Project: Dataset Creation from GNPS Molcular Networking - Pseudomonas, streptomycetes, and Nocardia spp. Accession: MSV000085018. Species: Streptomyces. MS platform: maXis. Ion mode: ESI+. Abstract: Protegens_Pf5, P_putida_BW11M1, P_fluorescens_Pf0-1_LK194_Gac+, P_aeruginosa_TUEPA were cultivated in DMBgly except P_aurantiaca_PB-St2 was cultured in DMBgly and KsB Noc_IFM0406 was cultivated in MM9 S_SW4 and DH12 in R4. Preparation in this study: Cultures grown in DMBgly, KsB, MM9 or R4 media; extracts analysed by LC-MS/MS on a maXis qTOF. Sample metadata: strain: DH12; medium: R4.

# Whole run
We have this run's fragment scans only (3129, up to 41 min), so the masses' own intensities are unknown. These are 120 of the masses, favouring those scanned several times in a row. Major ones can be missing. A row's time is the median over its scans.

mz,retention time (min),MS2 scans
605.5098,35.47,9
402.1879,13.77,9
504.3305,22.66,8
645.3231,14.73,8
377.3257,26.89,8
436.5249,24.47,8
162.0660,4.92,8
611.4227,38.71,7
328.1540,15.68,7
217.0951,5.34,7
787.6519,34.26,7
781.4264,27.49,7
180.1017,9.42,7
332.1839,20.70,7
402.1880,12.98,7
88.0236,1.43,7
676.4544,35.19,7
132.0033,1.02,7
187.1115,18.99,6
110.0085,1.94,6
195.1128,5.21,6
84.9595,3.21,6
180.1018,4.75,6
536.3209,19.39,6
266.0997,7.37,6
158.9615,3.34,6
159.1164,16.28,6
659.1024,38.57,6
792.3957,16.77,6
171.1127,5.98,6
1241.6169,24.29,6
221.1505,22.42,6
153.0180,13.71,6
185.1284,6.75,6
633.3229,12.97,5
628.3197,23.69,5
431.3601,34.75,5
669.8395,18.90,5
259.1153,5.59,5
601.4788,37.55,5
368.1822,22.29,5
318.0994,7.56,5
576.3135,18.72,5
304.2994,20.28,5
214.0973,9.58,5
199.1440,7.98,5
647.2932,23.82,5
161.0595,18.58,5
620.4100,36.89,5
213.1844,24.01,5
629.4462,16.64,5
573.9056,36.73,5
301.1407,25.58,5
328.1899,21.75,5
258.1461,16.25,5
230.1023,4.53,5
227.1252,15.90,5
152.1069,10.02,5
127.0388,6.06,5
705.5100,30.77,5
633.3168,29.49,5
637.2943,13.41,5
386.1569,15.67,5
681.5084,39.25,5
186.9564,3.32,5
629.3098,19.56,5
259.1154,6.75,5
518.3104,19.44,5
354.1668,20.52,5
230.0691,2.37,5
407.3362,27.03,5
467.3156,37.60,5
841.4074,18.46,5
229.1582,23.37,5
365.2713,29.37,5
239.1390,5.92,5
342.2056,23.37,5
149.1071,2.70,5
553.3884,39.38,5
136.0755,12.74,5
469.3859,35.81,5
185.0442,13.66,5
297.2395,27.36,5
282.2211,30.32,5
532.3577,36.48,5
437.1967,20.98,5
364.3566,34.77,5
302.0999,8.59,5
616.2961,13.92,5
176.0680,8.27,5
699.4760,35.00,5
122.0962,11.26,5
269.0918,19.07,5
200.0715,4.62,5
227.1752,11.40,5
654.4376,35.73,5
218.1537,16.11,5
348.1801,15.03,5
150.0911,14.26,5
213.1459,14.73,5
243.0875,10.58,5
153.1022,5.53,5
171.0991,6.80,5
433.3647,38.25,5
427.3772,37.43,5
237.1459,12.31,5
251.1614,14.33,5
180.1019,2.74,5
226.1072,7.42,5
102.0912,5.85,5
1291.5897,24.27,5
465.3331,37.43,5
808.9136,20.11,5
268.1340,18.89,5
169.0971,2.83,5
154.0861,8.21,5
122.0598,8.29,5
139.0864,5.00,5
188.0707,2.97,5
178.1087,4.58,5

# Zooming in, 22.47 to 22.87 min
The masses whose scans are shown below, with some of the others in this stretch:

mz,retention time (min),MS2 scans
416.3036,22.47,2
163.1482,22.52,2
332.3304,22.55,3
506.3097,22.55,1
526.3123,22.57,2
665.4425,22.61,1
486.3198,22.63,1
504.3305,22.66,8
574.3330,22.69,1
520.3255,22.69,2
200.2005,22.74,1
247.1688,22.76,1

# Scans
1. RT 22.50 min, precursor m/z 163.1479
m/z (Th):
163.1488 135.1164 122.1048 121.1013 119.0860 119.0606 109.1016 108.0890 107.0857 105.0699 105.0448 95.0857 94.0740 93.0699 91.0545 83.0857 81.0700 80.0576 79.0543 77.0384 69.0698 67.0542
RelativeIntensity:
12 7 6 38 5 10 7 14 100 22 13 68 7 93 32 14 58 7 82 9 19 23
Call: Composition C12H19+; not identified further. (p = 1.00).
Assigned peaks: 67.0542: C5H7+ (loss of C7H12) | 69.0698: C5H9+ (loss of C7H10) | 77.0384: C6H5+ (loss of C6H14) | 79.0543: C6H7+ (loss of C6H12) | 81.0700: C6H9+ (loss of C6H10) | 83.0857: C6H11+ (loss of C6H8) | 91.0545: C7H7+ (loss of C5H12) | 93.0699: C7H9+ (loss of C5H10) | 95.0857: C7H11+ (loss of C5H8) | 105.0699: C8H9+ (loss of C4H10) | 107.0857: C8H11+ (loss of C4H8) | 109.1016: C8H13+ (loss of C4H6) | 119.0860: C9H11+ (loss of C3H8) | 121.1013: C9H13+ (loss of C3H6) | 135.1164: C10H15+ (loss of C2H4) | 163.1488: C12H19+ precursor

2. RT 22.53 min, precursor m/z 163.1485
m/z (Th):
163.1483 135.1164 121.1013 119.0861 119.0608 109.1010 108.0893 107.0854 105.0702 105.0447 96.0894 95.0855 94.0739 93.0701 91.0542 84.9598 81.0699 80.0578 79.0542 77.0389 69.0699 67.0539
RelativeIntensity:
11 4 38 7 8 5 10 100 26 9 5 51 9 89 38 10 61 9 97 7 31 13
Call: Composition C12H19+; not identified further. (p = 1.00).
Assigned peaks: 67.0539: C5H7+ (loss of C7H12) | 69.0699: C5H9+ (loss of C7H10) | 77.0389: C6H5+ (loss of C6H14) | 79.0542: C6H7+ (loss of C6H12) | 81.0699: C6H9+ (loss of C6H10) | 91.0542: C7H7+ (loss of C5H12) | 93.0701: C7H9+ (loss of C5H10) | 95.0855: C7H11+ (loss of C5H8) | 105.0702: C8H9+ (loss of C4H10) | 107.0854: C8H11+ (loss of C4H8) | 109.1010: C8H13+ (loss of C4H6) | 119.0861: C9H11+ (loss of C3H8) | 121.1013: C9H13+ (loss of C3H6) | 135.1164: C10H15+ (loss of C2H4) | 163.1483: C12H19+ precursor

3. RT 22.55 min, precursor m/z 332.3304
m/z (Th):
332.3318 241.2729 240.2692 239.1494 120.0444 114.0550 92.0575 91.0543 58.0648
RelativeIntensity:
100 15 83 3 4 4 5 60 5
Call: [M]+ of C23H42N; probably Benzyl-dimethyl-tetradecylammonium, CCCCCCCCCCCCCC[N+](C)(C)Cc1ccccc1 or a near isomer. (p = 0.85). Class: Benzene and substituted derivatives. A better scan would help confirm this.
Assigned peaks: 58.0648: C3H8N+ | 91.0543: C7H7+ | 240.2692: C16H34N+ (loss of C7H8) | 332.3318: C23H42N+ precursor

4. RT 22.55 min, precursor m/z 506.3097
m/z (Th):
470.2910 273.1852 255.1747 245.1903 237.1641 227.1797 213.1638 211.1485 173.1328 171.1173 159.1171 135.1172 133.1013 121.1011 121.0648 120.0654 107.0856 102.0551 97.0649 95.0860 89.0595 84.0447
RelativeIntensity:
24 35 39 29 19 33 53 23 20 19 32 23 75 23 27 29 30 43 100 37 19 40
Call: C28H44NO7+; most likely C28H43NO7 as [M+H]+. No structure assigned. (p = 0.82).
Assigned peaks: 84.0447: C4H6NO+ | 95.0860: C7H11+ | 97.0649: C6H9O+ | 102.0551: C4H8NO2+ | 107.0856: C8H11+ | 120.0654: C4H10NO3+ | 121.0648: C8H9O+ | 121.1011: C9H13+ | 133.1013: C10H13+ | 135.1172: C10H15+ | 159.1171: C12H15+ | 171.1173: C13H15+ | 173.1328: C13H17+ | 211.1485: C16H19+ | 213.1638: C16H21+ | 227.1797: C17H23+ | 237.1641: C18H21+ | 245.1903: C17H25O+ | 255.1747: C18H23O+ | 273.1852: C18H25O2+ | 470.2910: C28H40NO5+ (loss of 2 H2O)

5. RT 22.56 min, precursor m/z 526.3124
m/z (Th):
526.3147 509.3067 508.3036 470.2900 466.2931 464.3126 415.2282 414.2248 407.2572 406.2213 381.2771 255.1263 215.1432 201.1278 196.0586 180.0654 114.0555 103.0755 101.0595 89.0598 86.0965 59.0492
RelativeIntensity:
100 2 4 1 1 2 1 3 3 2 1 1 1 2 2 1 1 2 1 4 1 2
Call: Composition C29H45NNaO6+; not identified further. This ion alone may not settle the call. (p = 0.92).
Assigned peaks: 59.0492: C3H7O+ | 86.0965: C5H12N+ | 101.0595: C5H9O2+ | 103.0755: C5H11O2+ | 114.0555: C5H8NO2+ | 180.0654: C9H10NO3+ | 196.0586: C7H11NNaO4+ | 201.1278: C14H17O+ | 215.1432: C15H19O+ | 255.1263: C16H17NO2+• | 381.2771: C24H38NaO2+ | 406.2213: C20H33NNaO6+ | 414.2248: C22H33NNaO5+ | 464.3126: C28H43NNaO3+ (loss of CH2O3) | 466.2931: C27H41NNaO4+ (loss of C2H4O2) | 508.3036: C29H43NNaO5+ (loss of H2O) | 526.3147: C29H45NNaO6+ precursor

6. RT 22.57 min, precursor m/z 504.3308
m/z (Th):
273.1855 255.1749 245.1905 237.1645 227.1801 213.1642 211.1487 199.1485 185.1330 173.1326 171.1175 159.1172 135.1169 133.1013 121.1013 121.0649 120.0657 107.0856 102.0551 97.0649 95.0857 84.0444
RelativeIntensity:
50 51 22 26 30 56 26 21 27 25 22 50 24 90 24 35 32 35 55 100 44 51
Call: Composition C29H46NO6+; not identified further. (p = 0.94). Class: Steroids and steroid derivatives.
Assigned peaks: 84.0444: C4H6NO+ | 95.0857: C7H11+ | 97.0649: C6H9O+ | 102.0551: C4H8NO2+ | 107.0856: C8H11+ | 120.0657: C4H10NO3+ | 121.0649: C8H9O+ | 121.1013: C9H13+ | 133.1013: C10H13+ | 135.1169: C10H15+ | 159.1172: C12H15+ | 171.1175: C13H15+ | 173.1326: C13H17+ | 185.1330: C14H17+ | 199.1485: C15H19+ | 211.1487: C16H19+ | 213.1642: C16H21+ | 227.1801: C17H23+ | 237.1645: C18H21+ | 245.1905: C17H25O+ | 255.1749: C18H23O+ | 273.1855: C18H25O2+

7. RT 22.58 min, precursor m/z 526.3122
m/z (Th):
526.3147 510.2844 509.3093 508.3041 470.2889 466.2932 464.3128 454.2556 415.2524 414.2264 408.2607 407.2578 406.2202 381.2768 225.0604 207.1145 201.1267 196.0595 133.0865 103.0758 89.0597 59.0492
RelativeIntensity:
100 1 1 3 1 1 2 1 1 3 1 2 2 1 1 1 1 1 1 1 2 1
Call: Best ion formula, uncertain: C29H45NNaO6+. (p = 0.57).
Assigned peaks: 59.0492: C3H7O+ | 103.0758: C5H11O2+ | 381.2768: C24H38NaO2+ | 406.2202: C20H33NNaO6+ | 414.2264: C22H33NNaO5+ | 454.2556: C25H37NNaO5+ (loss of C4H8O) | 464.3128: C28H43NNaO3+ (loss of CH2O3) | 466.2932: C27H41NNaO4+ (loss of C2H4O2) | 470.2889: C26H41NNaO5+ (loss of C3H4O) | 508.3041: C29H43NNaO5+ (loss of H2O) | 510.2844: C28H41NNaO6+ (loss of CH4) | 526.3147: C29H45NNaO6+ precursor

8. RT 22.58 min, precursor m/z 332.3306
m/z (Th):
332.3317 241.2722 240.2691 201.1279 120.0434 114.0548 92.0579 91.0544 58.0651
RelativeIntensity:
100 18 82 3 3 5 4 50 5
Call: [M]+ of C23H42N: Benzyl-dimethyl-tetradecylammonium, CCCCCCCCCCCCCC[N+](C)(C)Cc1ccccc1, or an isomer much like it. (p = 0.93). Class: Benzene and substituted derivatives.
Assigned peaks: 58.0651: C3H8N+ | 91.0544: C7H7+ | 240.2691: C16H34N+ (loss of C7H8) | 332.3317: C23H42N+ precursor

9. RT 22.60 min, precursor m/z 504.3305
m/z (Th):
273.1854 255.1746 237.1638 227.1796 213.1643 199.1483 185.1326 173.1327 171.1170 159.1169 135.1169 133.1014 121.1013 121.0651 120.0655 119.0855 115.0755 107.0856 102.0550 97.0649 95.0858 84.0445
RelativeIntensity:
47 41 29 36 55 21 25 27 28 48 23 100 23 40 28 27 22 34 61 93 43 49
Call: C29H46NO6+; most likely C29H45NO6 as [M+H]+. No structure assigned. (p = 0.75). Class: Steroids and steroid derivatives.
Assigned peaks: 84.0445: C4H6NO+ | 95.0858: C7H11+ | 97.0649: C6H9O+ | 102.0550: C4H8NO2+ | 107.0856: C8H11+ | 115.0755: C6H11O2+ | 119.0855: C9H11+ | 120.0655: C4H10NO3+ | 121.0651: C8H9O+ | 121.1013: C9H13+ | 133.1014: C10H13+ | 135.1169: C10H15+ | 159.1169: C12H15+ | 171.1170: C13H15+ | 173.1327: C13H17+ | 185.1326: C14H17+ | 199.1483: C15H19+ | 213.1643: C16H21+ | 227.1796: C17H23+ | 237.1638: C18H21+ | 255.1746: C18H23O+ | 273.1854: C18H25O2+
Candidates for C29H45NO6 [M+H]+, with the chance of each: CC(O)C(NC(=O)CC(C)C1CCC2C3C(C=O)CC4CC(C=O)CCC4(C)C3CCC12C)C(=O)O (in silico): 13% | other: 87%

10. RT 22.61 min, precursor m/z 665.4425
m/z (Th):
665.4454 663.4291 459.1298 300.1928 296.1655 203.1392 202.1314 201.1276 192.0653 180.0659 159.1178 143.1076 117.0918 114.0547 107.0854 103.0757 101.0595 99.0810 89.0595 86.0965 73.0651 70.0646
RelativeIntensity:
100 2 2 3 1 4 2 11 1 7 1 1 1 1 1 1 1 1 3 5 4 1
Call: By mass alone: 159.1178 C12H15+, 117.0918 C6H13O2+, 114.0547 C5H8NO2+, 107.0854 C8H11+, 103.0757 C5H11O2+, 99.0810 C6H11O+, 89.0595 C4H9O2+, 86.0965 C5H12N+, 73.0651 C4H9O+.

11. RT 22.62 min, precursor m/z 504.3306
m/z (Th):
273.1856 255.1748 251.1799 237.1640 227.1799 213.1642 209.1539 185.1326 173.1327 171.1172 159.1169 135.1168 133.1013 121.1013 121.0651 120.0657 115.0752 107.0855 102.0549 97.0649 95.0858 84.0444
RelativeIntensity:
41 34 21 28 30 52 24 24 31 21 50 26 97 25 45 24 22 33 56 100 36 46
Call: C29H46NO6+; most likely C29H45NO6 as [M+H]+. No structure assigned. (p = 0.75). Class: Steroids and steroid derivatives.
Assigned peaks: 84.0444: C4H6NO+ | 95.0858: C7H11+ | 97.0649: C6H9O+ | 102.0549: C4H8NO2+ | 107.0855: C8H11+ | 115.0752: C6H11O2+ | 120.0657: C4H10NO3+ | 121.0651: C8H9O+ | 121.1013: C9H13+ | 133.1013: C10H13+ | 135.1168: C10H15+ | 159.1169: C12H15+ | 171.1172: C13H15+ | 173.1327: C13H17+ | 185.1326: C14H17+ | 209.1539: C13H21O2+ | 213.1642: C16H21+ | 227.1799: C17H23+ | 237.1640: C18H21+ | 251.1799: C19H23+ | 255.1748: C18H23O+ | 273.1856: C18H25O2+
Candidates for C29H45NO6 [M+H]+, with the chance of each: CC(O)C(NC(=O)CC(C)C1CCC2C3C(C=O)CC4CC(C=O)CCC4(C)C3CCC12C)C(=O)O (in silico): 13% | other: 87%

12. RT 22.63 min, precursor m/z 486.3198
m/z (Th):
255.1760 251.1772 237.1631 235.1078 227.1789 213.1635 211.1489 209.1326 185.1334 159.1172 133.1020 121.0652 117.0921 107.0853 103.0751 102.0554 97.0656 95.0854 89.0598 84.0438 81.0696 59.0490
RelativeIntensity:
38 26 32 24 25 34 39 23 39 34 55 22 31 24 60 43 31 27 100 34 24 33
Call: Best ion formula, uncertain: C29H44NO5+. This ion alone may not settle the call. (p = 0.88).
Assigned peaks: 59.0490: C3H7O+ | 81.0696: C6H9+ | 84.0438: C4H6NO+ | 95.0854: C7H11+ | 97.0656: C6H9O+ | 102.0554: C4H8NO2+ | 103.0751: C5H11O2+ | 107.0853: C8H11+ | 117.0921: C6H13O2+ | 121.0652: C8H9O+ | 133.1020: C10H13+ | 159.1172: C12H15+ | 185.1334: C14H17+ | 209.1326: C16H17+ | 211.1489: C16H19+ | 213.1635: C16H21+ | 227.1789: C17H23+

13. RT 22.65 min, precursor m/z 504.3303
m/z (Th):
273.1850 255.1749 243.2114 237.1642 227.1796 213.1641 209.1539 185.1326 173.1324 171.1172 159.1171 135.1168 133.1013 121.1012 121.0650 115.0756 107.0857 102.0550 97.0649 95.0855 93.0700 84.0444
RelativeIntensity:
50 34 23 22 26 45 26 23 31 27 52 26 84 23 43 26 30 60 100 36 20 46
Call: C29H46NO6+; most likely C29H45NO6 as [M+H]+. No structure assigned. (p = 0.75). Class: Steroids and steroid derivatives.
Assigned peaks: 84.0444: C4H6NO+ | 93.0700: C7H9+ | 95.0855: C7H11+ | 97.0649: C6H9O+ | 102.0550: C4H8NO2+ | 107.0857: C8H11+ | 115.0756: C6H11O2+ | 121.0650: C8H9O+ | 121.1012: C9H13+ | 133.1013: C10H13+ | 135.1168: C10H15+ | 159.1171: C12H15+ | 171.1172: C13H15+ | 173.1324: C13H17+ | 185.1326: C14H17+ | 209.1539: C13H21O2+ | 213.1641: C16H21+ | 227.1796: C17H23+ | 237.1642: C18H21+ | 243.2114: C18H27+ | 255.1749: C18H23O+ | 273.1850: C18H25O2+
Candidates for C29H45NO6 [M+H]+, with the chance of each: CC(O)C(NC(=O)CC(C)C1CCC2C3C(C=O)CC4CC(C=O)CCC4(C)C3CCC12C)C(=O)O (in silico): 13% | other: 87%

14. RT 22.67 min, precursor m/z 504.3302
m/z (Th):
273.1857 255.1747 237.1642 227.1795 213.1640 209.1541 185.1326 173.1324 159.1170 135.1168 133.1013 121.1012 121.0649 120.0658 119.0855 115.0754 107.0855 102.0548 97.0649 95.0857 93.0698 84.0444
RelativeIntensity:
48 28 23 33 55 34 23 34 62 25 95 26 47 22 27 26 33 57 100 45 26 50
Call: C29H46NO6+; most likely C29H45NO6 as [M+H]+. No structure assigned. (p = 0.75). Class: Steroids and steroid derivatives.
Assigned peaks: 84.0444: C4H6NO+ | 93.0698: C7H9+ | 95.0857: C7H11+ | 97.0649: C6H9O+ | 102.0548: C4H8NO2+ | 107.0855: C8H11+ | 115.0754: C6H11O2+ | 119.0855: C9H11+ | 120.0658: C4H10NO3+ | 121.0649: C8H9O+ | 121.1012: C9H13+ | 133.1013: C10H13+ | 135.1168: C10H15+ | 159.1170: C12H15+ | 173.1324: C13H17+ | 185.1326: C14H17+ | 209.1541: C13H21O2+ | 213.1640: C16H21+ | 227.1795: C17H23+ | 237.1642: C18H21+ | 255.1747: C18H23O+ | 273.1857: C18H25O2+
Candidates for C29H45NO6 [M+H]+, with the chance of each: CC(O)C(NC(=O)CC(C)C1CCC2C3C(C=O)CC4CC(C=O)CCC4(C)C3CCC12C)C(=O)O (in silico): 13% | other: 87%

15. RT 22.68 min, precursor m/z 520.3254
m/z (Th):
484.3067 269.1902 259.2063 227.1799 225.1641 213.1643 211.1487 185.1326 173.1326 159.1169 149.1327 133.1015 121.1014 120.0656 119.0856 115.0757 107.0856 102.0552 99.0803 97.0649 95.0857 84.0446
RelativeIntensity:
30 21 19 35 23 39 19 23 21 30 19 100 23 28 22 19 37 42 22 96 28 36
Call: C29H46NO7+; most likely C29H45NO7 as [M+H]+. No structure assigned. (p = 0.80).
Assigned peaks: 84.0446: C4H6NO+ | 95.0857: C7H11+ | 97.0649: C6H9O+ | 99.0803: C6H11O+ | 102.0552: C4H8NO2+ | 107.0856: C8H11+ | 115.0757: C6H11O2+ | 119.0856: C9H11+ | 120.0656: C4H10NO3+ | 121.1014: C9H13+ | 133.1015: C10H13+ | 149.1327: C11H17+ | 159.1169: C12H15+ | 173.1326: C13H17+ | 185.1326: C14H17+ | 211.1487: C16H19+ | 213.1643: C16H21+ | 225.1641: C17H21+ | 227.1799: C17H23+ | 259.2063: C18H27O+ | 269.1902: C19H25O+ | 484.3067: C29H42NO5+ (loss of 2 H2O)
Candidates for C29H45NO7 [M+H]+, with the chance of each: COC(=O)CCC(C)C1CCC2C3C(=NO)CC4CC(OC(C)=O)CCC4(C)C3CC(OC(C)=O)C12C: 8% | CC(O)C(NC(=O)CCC(C)C1CCC2C3C(C=O)CC4CC(=O)CCC4(C)C3CC(O)C12C)C(=O)O (in silico): 8% | other: 84%

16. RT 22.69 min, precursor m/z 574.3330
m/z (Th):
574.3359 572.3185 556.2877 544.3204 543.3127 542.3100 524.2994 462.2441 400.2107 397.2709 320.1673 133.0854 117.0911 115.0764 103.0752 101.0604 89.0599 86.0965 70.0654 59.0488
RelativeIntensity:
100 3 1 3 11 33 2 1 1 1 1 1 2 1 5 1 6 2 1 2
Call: Precursor loses CH4O to 542.3100. By mass alone: 117.0911 C6H13O2+, 89.0599 C4H9O2+, 86.0965 C5H12N+, 59.0488 C3H7O+.

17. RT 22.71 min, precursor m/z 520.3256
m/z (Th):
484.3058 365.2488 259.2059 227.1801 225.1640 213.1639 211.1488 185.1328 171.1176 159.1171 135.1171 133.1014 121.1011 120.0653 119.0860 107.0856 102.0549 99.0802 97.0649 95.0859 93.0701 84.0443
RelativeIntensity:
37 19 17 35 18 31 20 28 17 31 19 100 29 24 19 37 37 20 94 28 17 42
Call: C29H46NO7+; most likely C29H45NO7 as [M+H]+. No structure assigned. (p = 0.80).
Assigned peaks: 84.0443: C4H6NO+ | 93.0701: C7H9+ | 95.0859: C7H11+ | 97.0649: C6H9O+ | 99.0802: C6H11O+ | 102.0549: C4H8NO2+ | 107.0856: C8H11+ | 119.0860: C9H11+ | 120.0653: C4H10NO3+ | 121.1011: C9H13+ | 133.1014: C10H13+ | 135.1171: C10H15+ | 159.1171: C12H15+ | 171.1176: C13H15+ | 185.1328: C14H17+ | 211.1488: C16H19+ | 213.1639: C16H21+ | 225.1640: C17H21+ | 227.1801: C17H23+ | 259.2059: C18H27O+ | 484.3058: C29H42NO5+ (loss of 2 H2O)
Candidates for C29H45NO7 [M+H]+, with the chance of each: COC(=O)CCC(C)C1CCC2C3C(=NO)CC4CC(OC(C)=O)CCC4(C)C3CC(OC(C)=O)C12C: 8% | CC(O)C(NC(=O)CCC(C)C1CCC2C3C(C=O)CC4CC(=O)CCC4(C)C3CC(O)C12C)C(=O)O (in silico): 8% | other: 84%

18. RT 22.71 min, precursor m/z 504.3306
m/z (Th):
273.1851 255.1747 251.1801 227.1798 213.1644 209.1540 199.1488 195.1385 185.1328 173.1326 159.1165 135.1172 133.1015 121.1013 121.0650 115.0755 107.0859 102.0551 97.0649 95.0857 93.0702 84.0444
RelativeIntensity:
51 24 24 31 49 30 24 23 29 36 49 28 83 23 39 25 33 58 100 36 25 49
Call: C29H46NO6+; most likely C29H45NO6 as [M+H]+. No structure assigned. (p = 0.75). Class: Steroids and steroid derivatives.
Assigned peaks: 84.0444: C4H6NO+ | 93.0702: C7H9+ | 95.0857: C7H11+ | 97.0649: C6H9O+ | 102.0551: C4H8NO2+ | 107.0859: C8H11+ | 115.0755: C6H11O2+ | 121.0650: C8H9O+ | 121.1013: C9H13+ | 133.1015: C10H13+ | 135.1172: C10H15+ | 159.1165: C12H15+ | 173.1326: C13H17+ | 185.1328: C14H17+ | 195.1385: C12H19O2+ | 199.1488: C15H19+ | 209.1540: C13H21O2+ | 213.1644: C16H21+ | 227.1798: C17H23+ | 251.1801: C19H23+ | 255.1747: C18H23O+ | 273.1851: C18H25O2+
Candidates for C29H45NO6 [M+H]+, with the chance of each: CC(O)C(NC(=O)CC(C)C1CCC2C3C(C=O)CC4CC(C=O)CCC4(C)C3CCC12C)C(=O)O (in silico): 13% | other: 87%

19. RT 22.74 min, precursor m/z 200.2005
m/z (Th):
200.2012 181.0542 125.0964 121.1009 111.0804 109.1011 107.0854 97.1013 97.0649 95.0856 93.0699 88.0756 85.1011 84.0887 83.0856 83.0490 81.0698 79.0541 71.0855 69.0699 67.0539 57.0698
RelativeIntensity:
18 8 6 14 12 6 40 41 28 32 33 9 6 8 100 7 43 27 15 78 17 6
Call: Composition C12H26NO+; not identified further. (p = 0.98).
Assigned peaks: 57.0698: C4H9+ | 67.0539: C5H7+ | 69.0699: C5H9+ | 71.0855: C5H11+ | 79.0541: C6H7+ | 81.0698: C6H9+ | 83.0490: C5H7O+ | 83.0856: C6H11+ | 85.1011: C6H13+ | 88.0756: C4H10NO+ | 93.0699: C7H9+ | 95.0856: C7H11+ | 97.0649: C6H9O+ | 97.1013: C7H13+ | 107.0854: C8H11+ | 109.1011: C8H13+ | 200.2012: C12H26NO+ precursor

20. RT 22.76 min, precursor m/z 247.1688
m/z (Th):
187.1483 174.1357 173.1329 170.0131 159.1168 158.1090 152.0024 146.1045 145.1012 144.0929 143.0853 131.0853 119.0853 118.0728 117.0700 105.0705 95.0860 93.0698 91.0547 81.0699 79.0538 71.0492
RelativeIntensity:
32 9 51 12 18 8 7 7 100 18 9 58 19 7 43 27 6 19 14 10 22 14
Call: Composition C16H23O2+; not identified further. (p = 1.00).
Assigned peaks: 71.0492: C4H7O+ | 79.0538: C6H7+ | 81.0699: C6H9+ | 91.0547: C7H7+ | 93.0698: C7H9+ | 95.0860: C7H11+ | 105.0705: C8H9+ | 117.0700: C9H9+ | 119.0853: C9H11+ | 131.0853: C10H11+ | 143.0853: C11H11+ | 144.0929: C11H12+• | 145.1012: C11H13+ | 159.1168: C12H15+ (loss of C4H8O2) | 173.1329: C13H17+ (loss of C3H6O2) | 187.1483: C14H19+ (loss of C2H4O2)

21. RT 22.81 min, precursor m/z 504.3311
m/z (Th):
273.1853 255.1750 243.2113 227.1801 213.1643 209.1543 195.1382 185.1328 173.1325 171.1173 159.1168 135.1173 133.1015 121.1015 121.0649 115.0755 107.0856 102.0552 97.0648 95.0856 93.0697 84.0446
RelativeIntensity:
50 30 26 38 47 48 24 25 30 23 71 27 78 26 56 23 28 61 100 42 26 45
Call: Composition C29H46NO6+; not identified further. (p = 0.94). Class: Steroids and steroid derivatives.
Assigned peaks: 84.0446: C4H6NO+ | 93.0697: C7H9+ | 95.0856: C7H11+ | 97.0648: C6H9O+ | 102.0552: C4H8NO2+ | 107.0856: C8H11+ | 115.0755: C6H11O2+ | 121.0649: C8H9O+ | 121.1015: C9H13+ | 133.1015: C10H13+ | 135.1173: C10H15+ | 159.1168: C12H15+ | 171.1173: C13H15+ | 173.1325: C13H17+ | 185.1328: C14H17+ | 195.1382: C12H19O2+ | 209.1543: C13H21O2+ | 213.1643: C16H21+ | 227.1801: C17H23+ | 243.2113: C18H27+ | 255.1750: C18H23O+ | 273.1853: C18H25O2+

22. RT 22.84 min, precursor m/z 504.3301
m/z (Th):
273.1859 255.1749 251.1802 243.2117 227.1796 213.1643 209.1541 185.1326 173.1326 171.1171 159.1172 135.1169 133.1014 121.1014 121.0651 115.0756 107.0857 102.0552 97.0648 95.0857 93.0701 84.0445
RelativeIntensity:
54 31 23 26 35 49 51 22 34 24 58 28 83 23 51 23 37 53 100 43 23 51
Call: C29H46NO6+; most likely C29H45NO6 as [M+H]+. No structure assigned. (p = 0.75). Class: Steroids and steroid derivatives.
Assigned peaks: 84.0445: C4H6NO+ | 93.0701: C7H9+ | 95.0857: C7H11+ | 97.0648: C6H9O+ | 102.0552: C4H8NO2+ | 107.0857: C8H11+ | 115.0756: C6H11O2+ | 121.0651: C8H9O+ | 121.1014: C9H13+ | 133.1014: C10H13+ | 135.1169: C10H15+ | 159.1172: C12H15+ | 171.1171: C13H15+ | 173.1326: C13H17+ | 185.1326: C14H17+ | 209.1541: C13H21O2+ | 213.1643: C16H21+ | 227.1796: C17H23+ | 243.2117: C18H27+ | 251.1802: C19H23+ | 255.1749: C18H23O+ | 273.1859: C18H25O2+
Candidates for C29H45NO6 [M+H]+, with the chance of each: CC(O)C(NC(=O)CC(C)C1CCC2C3C(C=O)CC4CC(C=O)CCC4(C)C3CCC12C)C(=O)O (in silico): 13% | other: 87%

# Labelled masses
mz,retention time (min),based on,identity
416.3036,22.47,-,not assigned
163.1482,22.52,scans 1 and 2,C12H19+
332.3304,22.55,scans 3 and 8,"likely Benzyl-dimethyl-tetradecylammonium or an isomer, C23H42N [M]+, usually a lab contaminant"
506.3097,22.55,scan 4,probably C28H43NO7 [M+H]+
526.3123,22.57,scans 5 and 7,probably C29H45NNaO6+
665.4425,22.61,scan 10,not assigned
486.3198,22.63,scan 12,tentatively C29H44NO5+
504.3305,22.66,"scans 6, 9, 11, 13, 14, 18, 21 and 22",probably C29H45NO6 [M+H]+
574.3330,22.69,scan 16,not assigned
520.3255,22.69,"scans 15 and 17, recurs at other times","probably C29H45NO7 [M+H]+ (perhaps background, or a peak's tail)"
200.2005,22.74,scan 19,C12H26NO+
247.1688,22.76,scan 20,C16H23O2+